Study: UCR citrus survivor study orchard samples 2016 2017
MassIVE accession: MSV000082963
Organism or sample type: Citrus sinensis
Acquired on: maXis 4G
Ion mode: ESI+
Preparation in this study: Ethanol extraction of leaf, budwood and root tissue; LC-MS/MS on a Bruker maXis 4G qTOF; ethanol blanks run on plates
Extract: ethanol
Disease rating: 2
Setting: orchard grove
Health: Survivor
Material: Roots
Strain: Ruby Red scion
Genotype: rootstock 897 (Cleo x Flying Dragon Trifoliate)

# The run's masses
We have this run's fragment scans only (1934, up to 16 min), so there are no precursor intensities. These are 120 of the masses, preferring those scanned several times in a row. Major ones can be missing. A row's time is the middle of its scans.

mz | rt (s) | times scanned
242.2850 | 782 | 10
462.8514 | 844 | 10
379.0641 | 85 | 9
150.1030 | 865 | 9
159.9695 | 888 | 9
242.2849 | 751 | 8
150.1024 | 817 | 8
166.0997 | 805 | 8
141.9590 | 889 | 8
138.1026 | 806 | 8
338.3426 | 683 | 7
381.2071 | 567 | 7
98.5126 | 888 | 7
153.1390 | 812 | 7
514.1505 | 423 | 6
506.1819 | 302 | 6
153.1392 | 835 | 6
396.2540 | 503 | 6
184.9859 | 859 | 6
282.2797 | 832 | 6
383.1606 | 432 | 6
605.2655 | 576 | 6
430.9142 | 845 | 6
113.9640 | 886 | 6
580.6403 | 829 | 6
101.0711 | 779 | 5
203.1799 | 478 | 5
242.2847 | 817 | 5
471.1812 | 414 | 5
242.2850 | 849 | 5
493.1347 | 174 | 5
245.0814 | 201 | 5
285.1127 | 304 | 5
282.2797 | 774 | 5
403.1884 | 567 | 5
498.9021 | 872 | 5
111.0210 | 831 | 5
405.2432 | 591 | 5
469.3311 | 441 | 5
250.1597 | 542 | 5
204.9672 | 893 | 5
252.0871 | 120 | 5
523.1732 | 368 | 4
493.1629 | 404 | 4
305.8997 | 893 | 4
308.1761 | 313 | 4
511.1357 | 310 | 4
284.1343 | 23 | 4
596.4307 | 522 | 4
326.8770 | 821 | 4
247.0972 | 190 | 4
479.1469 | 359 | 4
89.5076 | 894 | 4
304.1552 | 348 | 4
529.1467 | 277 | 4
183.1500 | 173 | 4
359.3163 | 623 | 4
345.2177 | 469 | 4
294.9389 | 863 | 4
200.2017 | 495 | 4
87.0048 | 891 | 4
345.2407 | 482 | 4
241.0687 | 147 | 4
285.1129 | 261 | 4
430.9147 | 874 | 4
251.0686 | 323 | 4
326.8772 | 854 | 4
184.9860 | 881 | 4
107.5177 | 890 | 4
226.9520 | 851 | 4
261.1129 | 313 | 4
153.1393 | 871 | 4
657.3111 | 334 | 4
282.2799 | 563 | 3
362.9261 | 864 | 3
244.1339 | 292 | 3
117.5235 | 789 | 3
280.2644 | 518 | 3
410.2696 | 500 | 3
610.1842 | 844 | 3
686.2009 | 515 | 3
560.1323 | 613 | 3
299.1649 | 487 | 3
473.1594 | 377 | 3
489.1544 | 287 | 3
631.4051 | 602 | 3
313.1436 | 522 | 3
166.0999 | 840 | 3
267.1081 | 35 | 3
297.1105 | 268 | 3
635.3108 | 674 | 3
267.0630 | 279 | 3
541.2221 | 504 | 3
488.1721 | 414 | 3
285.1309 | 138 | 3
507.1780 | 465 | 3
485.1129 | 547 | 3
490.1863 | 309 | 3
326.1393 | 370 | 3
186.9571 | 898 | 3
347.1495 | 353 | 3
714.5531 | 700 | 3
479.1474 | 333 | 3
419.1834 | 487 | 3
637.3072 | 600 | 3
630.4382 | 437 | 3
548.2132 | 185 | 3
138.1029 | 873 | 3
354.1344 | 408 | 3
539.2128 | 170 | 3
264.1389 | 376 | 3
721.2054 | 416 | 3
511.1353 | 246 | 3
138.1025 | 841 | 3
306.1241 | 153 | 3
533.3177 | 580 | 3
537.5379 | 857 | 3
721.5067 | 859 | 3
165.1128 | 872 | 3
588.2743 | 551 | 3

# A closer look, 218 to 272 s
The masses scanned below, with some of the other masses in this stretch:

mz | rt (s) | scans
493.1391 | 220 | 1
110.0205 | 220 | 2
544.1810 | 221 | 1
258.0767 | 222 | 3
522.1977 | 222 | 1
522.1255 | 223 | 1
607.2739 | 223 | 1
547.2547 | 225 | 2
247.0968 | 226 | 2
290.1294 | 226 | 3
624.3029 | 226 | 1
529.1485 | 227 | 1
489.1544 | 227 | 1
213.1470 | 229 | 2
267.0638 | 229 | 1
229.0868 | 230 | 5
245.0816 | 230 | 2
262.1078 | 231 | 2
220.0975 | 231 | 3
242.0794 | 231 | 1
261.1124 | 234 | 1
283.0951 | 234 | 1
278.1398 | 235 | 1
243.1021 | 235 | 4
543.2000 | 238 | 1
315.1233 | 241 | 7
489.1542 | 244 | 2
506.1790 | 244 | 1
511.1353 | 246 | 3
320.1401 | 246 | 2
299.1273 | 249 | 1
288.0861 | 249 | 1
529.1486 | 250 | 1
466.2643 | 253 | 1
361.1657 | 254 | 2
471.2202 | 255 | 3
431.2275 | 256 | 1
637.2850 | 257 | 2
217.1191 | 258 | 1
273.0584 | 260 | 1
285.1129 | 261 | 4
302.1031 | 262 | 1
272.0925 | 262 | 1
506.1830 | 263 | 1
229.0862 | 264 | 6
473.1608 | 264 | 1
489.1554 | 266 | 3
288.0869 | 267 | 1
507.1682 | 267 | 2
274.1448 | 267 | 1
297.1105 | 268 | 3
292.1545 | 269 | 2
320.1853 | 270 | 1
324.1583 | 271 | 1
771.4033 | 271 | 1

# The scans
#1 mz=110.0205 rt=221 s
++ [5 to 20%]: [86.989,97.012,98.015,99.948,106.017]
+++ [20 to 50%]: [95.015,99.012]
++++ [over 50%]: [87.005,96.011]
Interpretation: Reads as inorganic or metal-containing ion. A better scan would help confirm this.

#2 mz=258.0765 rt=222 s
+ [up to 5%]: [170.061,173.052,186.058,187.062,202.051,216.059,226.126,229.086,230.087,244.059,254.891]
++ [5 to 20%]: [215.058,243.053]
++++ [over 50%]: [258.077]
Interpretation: Tentative composition C14H12NO4+. A better scan would help confirm this.

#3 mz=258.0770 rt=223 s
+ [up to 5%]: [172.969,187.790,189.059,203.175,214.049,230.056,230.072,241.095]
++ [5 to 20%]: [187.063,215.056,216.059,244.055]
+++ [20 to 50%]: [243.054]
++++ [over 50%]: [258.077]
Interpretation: Tentative composition C14H12NO4+. A better scan would help confirm this.

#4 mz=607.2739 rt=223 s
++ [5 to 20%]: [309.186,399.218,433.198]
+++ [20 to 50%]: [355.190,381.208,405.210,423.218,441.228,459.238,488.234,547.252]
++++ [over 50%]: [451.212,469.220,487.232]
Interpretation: Fragments: 487.232 C27H35O8+, 469.220 C27H33O7+, 441.228 C26H33O6+, 423.218 C26H31O5+. Likely formula C31H42O12 ([M+H]+, ion C31H43O12+).

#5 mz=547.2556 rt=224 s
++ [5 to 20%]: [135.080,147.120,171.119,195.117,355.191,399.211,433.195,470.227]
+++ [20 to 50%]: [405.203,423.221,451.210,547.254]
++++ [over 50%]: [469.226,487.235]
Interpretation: Mass differences fit C2H4O2 to 487.235. Tentative composition C29H39O10+. A better scan would help confirm this.

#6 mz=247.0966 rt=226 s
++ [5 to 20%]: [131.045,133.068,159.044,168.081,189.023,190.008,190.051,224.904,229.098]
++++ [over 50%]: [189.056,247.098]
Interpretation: Likely formula C14H14O4 ([M+H]+, ion C14H15O4+). A better scan would help confirm this.
Chance of each structure for C14H14O4 [M+H]+: Diallyl phthalate, C=CCOC(=O)c1ccccc1C(=O)OCC=C 0.09; 7-methoxy-8-(3-oxobutyl)chromen-2-one, COc1ccc2ccc(=O)oc2c1CCC(C)=O 0.07; something else 0.84

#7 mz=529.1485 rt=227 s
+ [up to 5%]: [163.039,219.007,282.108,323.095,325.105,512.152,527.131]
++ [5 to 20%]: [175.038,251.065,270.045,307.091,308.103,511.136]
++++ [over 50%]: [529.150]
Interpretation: Formula candidates: C22H29N2O11S+ 0.15.

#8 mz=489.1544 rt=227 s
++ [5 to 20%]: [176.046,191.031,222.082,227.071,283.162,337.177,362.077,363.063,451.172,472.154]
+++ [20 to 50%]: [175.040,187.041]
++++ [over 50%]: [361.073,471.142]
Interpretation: Likely formula C28H24O8 ([M+H]+, ion C28H25O8+). Likely class: Coumarins and derivatives. A better scan would help confirm this.
Chance of each structure for C28H24O8 [M+H]+: CC1(C)C=Cc2c(cc3oc(=O)ccc3c2OC2c3c(ccc4ccc(=O)oc34)OC(C)(C)C2O)O1 0.08; Khelmarin D, CC1(C)C=Cc2c(cc(OC3c4c(ccc5ccc(=O)oc45)OC(C)(C)C3O)c3ccc(=O)oc23)O1 0.07; CC1(C)C=C(OC2c3c(ccc4ccc(=O)oc34)OC(C)(C)C2O)c2cc3ccc(=O)oc3cc2O1 0.03; something else 0.82

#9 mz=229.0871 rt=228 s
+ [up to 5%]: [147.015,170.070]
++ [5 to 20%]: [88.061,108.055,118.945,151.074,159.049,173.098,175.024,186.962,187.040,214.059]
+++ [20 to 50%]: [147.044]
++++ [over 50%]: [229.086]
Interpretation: Mass differences fit C3H6 to 187.040. Assigned product ions: 187.040 C11H7O3+, 173.098 C12H13O+, 147.044 C9H7O2+. Tentative composition C14H13O3+.

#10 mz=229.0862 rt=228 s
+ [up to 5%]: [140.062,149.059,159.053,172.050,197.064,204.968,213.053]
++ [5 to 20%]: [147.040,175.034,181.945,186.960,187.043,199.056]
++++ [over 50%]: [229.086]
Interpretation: Tentative composition C14H13O3+.

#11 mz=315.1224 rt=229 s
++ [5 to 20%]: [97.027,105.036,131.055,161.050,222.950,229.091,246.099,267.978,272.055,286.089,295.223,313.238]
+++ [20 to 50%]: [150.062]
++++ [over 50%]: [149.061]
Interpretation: Assigned product ions: 149.061 C9H9O2+, 97.027 C5H5O2+. Tentative composition C18H19O5+.
Chance of each structure for C18H18O5 [M+H]+: Diethylene glycol dibenzoate, O=C(OCCOCCOC(=O)c1ccccc1)c1ccccc1 0.43; something else 0.57

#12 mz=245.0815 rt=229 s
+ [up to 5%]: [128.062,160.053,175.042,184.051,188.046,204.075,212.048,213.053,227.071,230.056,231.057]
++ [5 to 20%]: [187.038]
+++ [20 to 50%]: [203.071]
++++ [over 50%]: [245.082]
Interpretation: The ion is C14H13O4+.

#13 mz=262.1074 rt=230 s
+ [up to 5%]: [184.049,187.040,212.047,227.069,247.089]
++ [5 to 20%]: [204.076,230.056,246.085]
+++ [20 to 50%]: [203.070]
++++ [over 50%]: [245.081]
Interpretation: The ion is C14H16NO4+.

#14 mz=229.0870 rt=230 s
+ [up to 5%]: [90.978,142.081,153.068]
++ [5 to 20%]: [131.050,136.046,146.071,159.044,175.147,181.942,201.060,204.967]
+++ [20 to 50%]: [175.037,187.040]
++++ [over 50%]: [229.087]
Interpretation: Mass differences fit C3H6 to 187.040. Likely formula C14H12O3 ([M+H]+, ion C14H13O3+).

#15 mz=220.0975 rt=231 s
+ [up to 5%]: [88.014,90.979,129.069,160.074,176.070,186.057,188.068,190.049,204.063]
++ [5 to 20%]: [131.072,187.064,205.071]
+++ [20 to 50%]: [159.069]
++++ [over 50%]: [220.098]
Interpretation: Assigned ions: 190.049 C10H8NO3+, 176.070 C10H10NO2+, 129.069 C10H9+. The ion is C12H14NO3+.

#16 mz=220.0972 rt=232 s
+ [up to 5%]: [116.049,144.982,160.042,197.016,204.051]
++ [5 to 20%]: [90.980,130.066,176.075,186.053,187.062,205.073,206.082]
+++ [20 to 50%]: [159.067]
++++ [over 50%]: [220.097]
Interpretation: The ion is C12H14NO3+. A better scan would help confirm this.

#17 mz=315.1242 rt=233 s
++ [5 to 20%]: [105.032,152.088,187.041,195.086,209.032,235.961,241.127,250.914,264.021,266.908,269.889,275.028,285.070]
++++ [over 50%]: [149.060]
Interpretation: Likely Diethylene glycol dibenzoate, O=C(OCCOCCOC(=O)c1ccccc1)c1ccccc1 or a close isomer (C18H18O5, [M+H]+). A better scan would help confirm this.
Chance of each structure for C18H18O5 [M+H]+: Diethylene glycol dibenzoate, O=C(OCCOCCOC(=O)c1ccccc1)c1ccccc1 0.42; something else 0.58

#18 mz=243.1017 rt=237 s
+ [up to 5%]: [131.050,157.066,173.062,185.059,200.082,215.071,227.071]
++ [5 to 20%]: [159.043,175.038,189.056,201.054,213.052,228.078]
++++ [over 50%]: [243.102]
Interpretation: Fragment formulas: 201.054 C12H9O3+, 189.056 C11H9O3+, 175.038 C10H7O3+. The ion is C15H15O3+. Likely class: Coumarins and derivatives.
Chance of each structure for C15H14O3 [M+H]+: C=C(C)C1Cc2c(ccc3c(=O)cc(C)oc23)O1 0.07; C=C(C)C1Cc2c(ccc3oc(C)cc(=O)c23)O1 0.05; something else 0.88

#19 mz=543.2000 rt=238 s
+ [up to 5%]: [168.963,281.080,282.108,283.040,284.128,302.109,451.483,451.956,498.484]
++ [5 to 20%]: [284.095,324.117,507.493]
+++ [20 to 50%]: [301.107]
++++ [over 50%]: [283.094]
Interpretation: The ion is C30H32NaO8+.

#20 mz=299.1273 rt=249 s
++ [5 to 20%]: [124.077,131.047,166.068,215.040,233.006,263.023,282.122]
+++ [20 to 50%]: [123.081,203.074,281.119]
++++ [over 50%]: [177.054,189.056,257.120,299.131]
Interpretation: Assigned product ions: 281.119 C18H17O3+, 257.120 C16H17O3+, 189.056 C11H9O3+, 177.054 C10H9O3+, 123.081 C8H11O+. The ion is C18H19O4+.

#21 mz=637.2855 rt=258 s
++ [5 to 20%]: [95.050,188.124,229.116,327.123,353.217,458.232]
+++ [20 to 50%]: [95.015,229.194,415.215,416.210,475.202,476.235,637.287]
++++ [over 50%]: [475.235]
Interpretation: Mass differences fit C6H10O5 to 475.235. Likely formula C32H44O13 ([M+H]+, ion C32H45O13+). A better scan would help confirm this.

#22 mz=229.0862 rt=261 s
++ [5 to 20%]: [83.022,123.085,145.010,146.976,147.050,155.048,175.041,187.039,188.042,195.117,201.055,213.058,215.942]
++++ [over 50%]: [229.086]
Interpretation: Mass differences fit C2H4 to 201.055, C3H6 to 187.039. The ion is C14H13O3+.

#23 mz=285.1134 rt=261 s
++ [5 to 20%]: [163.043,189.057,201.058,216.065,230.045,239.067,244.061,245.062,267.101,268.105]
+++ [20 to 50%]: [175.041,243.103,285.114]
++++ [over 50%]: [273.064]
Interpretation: Mass differences fit C2H2O to 243.103. Tentative composition C17H17O4+. A better scan would help confirm this. Some main peaks are unassigned, so the spectrum may be mixed.

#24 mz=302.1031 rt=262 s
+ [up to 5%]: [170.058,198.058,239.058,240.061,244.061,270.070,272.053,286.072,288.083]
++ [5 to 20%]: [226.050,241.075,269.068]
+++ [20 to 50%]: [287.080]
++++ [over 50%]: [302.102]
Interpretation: Likely formula C16H15NO5 ([M+H]+, ion C16H16NO5+). Likely class: Quinolines and derivatives.
Chance of each structure for C16H15NO5 [M+H]+: Citpressine I, COc1cc(O)c2c(=O)c3ccc(O)c(OC)c3n(C)c2c1 0.15; grandisine I, COc1cc(O)c2c(=O)c3ccc(OC)c(O)c3n(C)c2c1 0.05; something else 0.80

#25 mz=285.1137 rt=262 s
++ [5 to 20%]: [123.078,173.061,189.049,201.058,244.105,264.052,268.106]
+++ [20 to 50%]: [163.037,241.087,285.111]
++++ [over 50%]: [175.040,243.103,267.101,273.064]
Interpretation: Mass differences fit C2H2O to 243.103. Assigned product ions: 267.101 C17H15O3+, 243.103 C15H15O3+. Likely formula C17H16O4 ([M+H]+, ion C17H17O4+).

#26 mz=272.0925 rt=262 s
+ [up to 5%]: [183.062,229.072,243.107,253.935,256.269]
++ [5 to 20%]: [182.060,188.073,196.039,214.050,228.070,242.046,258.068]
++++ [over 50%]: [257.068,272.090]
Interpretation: Likely formula C15H13NO4 ([M+H]+, ion C15H14NO4+).

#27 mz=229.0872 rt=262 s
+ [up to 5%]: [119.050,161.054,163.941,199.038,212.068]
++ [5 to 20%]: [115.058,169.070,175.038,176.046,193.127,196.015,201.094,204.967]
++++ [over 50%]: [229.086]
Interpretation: Mass differences fit CO to 201.094. The ion is C14H13O3+. A better scan would help confirm this.

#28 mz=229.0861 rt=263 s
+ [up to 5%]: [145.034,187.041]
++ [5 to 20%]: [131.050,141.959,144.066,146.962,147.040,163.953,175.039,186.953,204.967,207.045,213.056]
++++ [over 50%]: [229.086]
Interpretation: Mass differences fit C3H6 to 187.041. The ion is C14H13O3+.

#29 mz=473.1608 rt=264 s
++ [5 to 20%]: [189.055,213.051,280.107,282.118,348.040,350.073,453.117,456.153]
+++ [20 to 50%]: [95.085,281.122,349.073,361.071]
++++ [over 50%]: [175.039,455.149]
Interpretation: Mass differences fit H2O to 455.149. Tentative composition C28H25O7+.
Chance of each structure for C28H24O7 [M+H]+: CC1=CC2c3c(ccc4ccc(=O)oc34)OC(C(O)c3c(O)ccc4ccc(=O)oc34)C2(C)CC1 0.29; something else 0.71

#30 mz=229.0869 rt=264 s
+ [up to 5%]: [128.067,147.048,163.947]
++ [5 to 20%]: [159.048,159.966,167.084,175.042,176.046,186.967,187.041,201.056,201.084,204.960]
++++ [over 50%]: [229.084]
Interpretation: Mass differences fit C2H4 to 201.056, C3H6 to 187.041. The ion is C14H13O3+. A better scan would help confirm this.

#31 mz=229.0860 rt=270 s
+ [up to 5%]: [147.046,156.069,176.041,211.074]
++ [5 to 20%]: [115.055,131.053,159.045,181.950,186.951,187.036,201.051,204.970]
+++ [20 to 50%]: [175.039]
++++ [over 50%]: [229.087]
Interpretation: Assigned ions: 175.039 C10H7O3+, 159.045 C10H7O2+, 115.055 C9H7+. Likely formula C14H12O3 ([M+H]+, ion C14H13O3+).

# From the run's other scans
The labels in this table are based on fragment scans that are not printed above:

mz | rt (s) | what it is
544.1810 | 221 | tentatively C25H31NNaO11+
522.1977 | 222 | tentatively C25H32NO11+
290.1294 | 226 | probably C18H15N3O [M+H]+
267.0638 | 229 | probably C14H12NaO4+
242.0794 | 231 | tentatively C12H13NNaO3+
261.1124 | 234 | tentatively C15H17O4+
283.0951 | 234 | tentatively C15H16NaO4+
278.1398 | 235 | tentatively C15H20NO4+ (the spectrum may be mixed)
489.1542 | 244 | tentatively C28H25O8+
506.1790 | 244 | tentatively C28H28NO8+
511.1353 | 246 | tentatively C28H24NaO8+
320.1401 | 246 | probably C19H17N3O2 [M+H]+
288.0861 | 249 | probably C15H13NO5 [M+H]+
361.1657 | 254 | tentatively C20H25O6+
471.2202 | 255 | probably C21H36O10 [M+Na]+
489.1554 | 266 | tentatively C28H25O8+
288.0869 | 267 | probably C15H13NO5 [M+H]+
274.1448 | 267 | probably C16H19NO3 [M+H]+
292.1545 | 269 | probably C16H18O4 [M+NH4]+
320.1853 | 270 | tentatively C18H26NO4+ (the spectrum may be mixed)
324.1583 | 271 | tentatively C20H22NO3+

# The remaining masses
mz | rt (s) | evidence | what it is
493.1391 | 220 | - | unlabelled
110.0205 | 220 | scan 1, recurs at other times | probably an inorganic or metal-containing ion (perhaps background, or a peak's tail)
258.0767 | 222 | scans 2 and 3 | tentatively C14H12NO4+
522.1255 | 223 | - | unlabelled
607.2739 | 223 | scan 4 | probably C31H42O12 [M+H]+
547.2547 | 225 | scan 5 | tentatively C29H39O10+
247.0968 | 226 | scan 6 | probably C14H14O4 [M+H]+
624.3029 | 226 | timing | probably [M+NH4]+ of the molecule that gives 607.2739 (C31H42O12)
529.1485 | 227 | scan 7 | unlabelled
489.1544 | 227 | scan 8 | probably C28H24O8 [M+H]+
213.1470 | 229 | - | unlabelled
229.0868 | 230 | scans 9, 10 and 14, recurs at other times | probably C14H12O3 [M+H]+ (perhaps background, or a peak's tail)
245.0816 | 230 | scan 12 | C14H13O4+
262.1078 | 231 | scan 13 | C14H16NO4+
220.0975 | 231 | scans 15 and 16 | C12H14NO3+
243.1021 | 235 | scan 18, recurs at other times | C15H15O3+ (perhaps background, or a peak's tail)
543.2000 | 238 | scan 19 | C30H32NaO8+
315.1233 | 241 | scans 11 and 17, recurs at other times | likely Diethylene glycol dibenzoate or an isomer, C18H18O5 [M+H]+, usually a lab contaminant (perhaps background, or a peak's tail)
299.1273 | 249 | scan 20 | C18H19O4+
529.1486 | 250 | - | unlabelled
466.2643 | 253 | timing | probably [M+NH4]+ of the molecule that gives 471.2202 (C21H36O10)
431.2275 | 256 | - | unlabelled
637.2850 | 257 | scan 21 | probably C32H44O13 [M+H]+
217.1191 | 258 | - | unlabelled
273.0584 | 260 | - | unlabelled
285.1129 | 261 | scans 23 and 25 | probably C17H16O4 [M+H]+
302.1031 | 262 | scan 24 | probably C16H15NO5 [M+H]+
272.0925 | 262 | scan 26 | probably C15H13NO4 [M+H]+
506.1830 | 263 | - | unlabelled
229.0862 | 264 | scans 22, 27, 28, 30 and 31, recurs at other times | probably C14H12O3 [M+H]+ (perhaps background, or a peak's tail)
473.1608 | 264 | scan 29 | tentatively C28H25O7+
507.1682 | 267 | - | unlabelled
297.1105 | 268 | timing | probably [M+Na]+ of the molecule that gives 292.1545 (C16H18O4)
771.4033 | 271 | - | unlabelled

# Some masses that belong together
- At 223 s, 2 masses probably come from one molecule, C31H42O12: 607.2739 [M+H]+ and 624.3029 [M+NH4]+.
- At 255 s, 2 masses probably come from one molecule, C21H36O10: 471.2202 [M+Na]+ and 466.2643 [M+NH4]+.
- At 269 s, 2 masses probably come from one molecule, C16H18O4: 292.1545 [M+NH4]+ and 297.1105 [M+Na]+.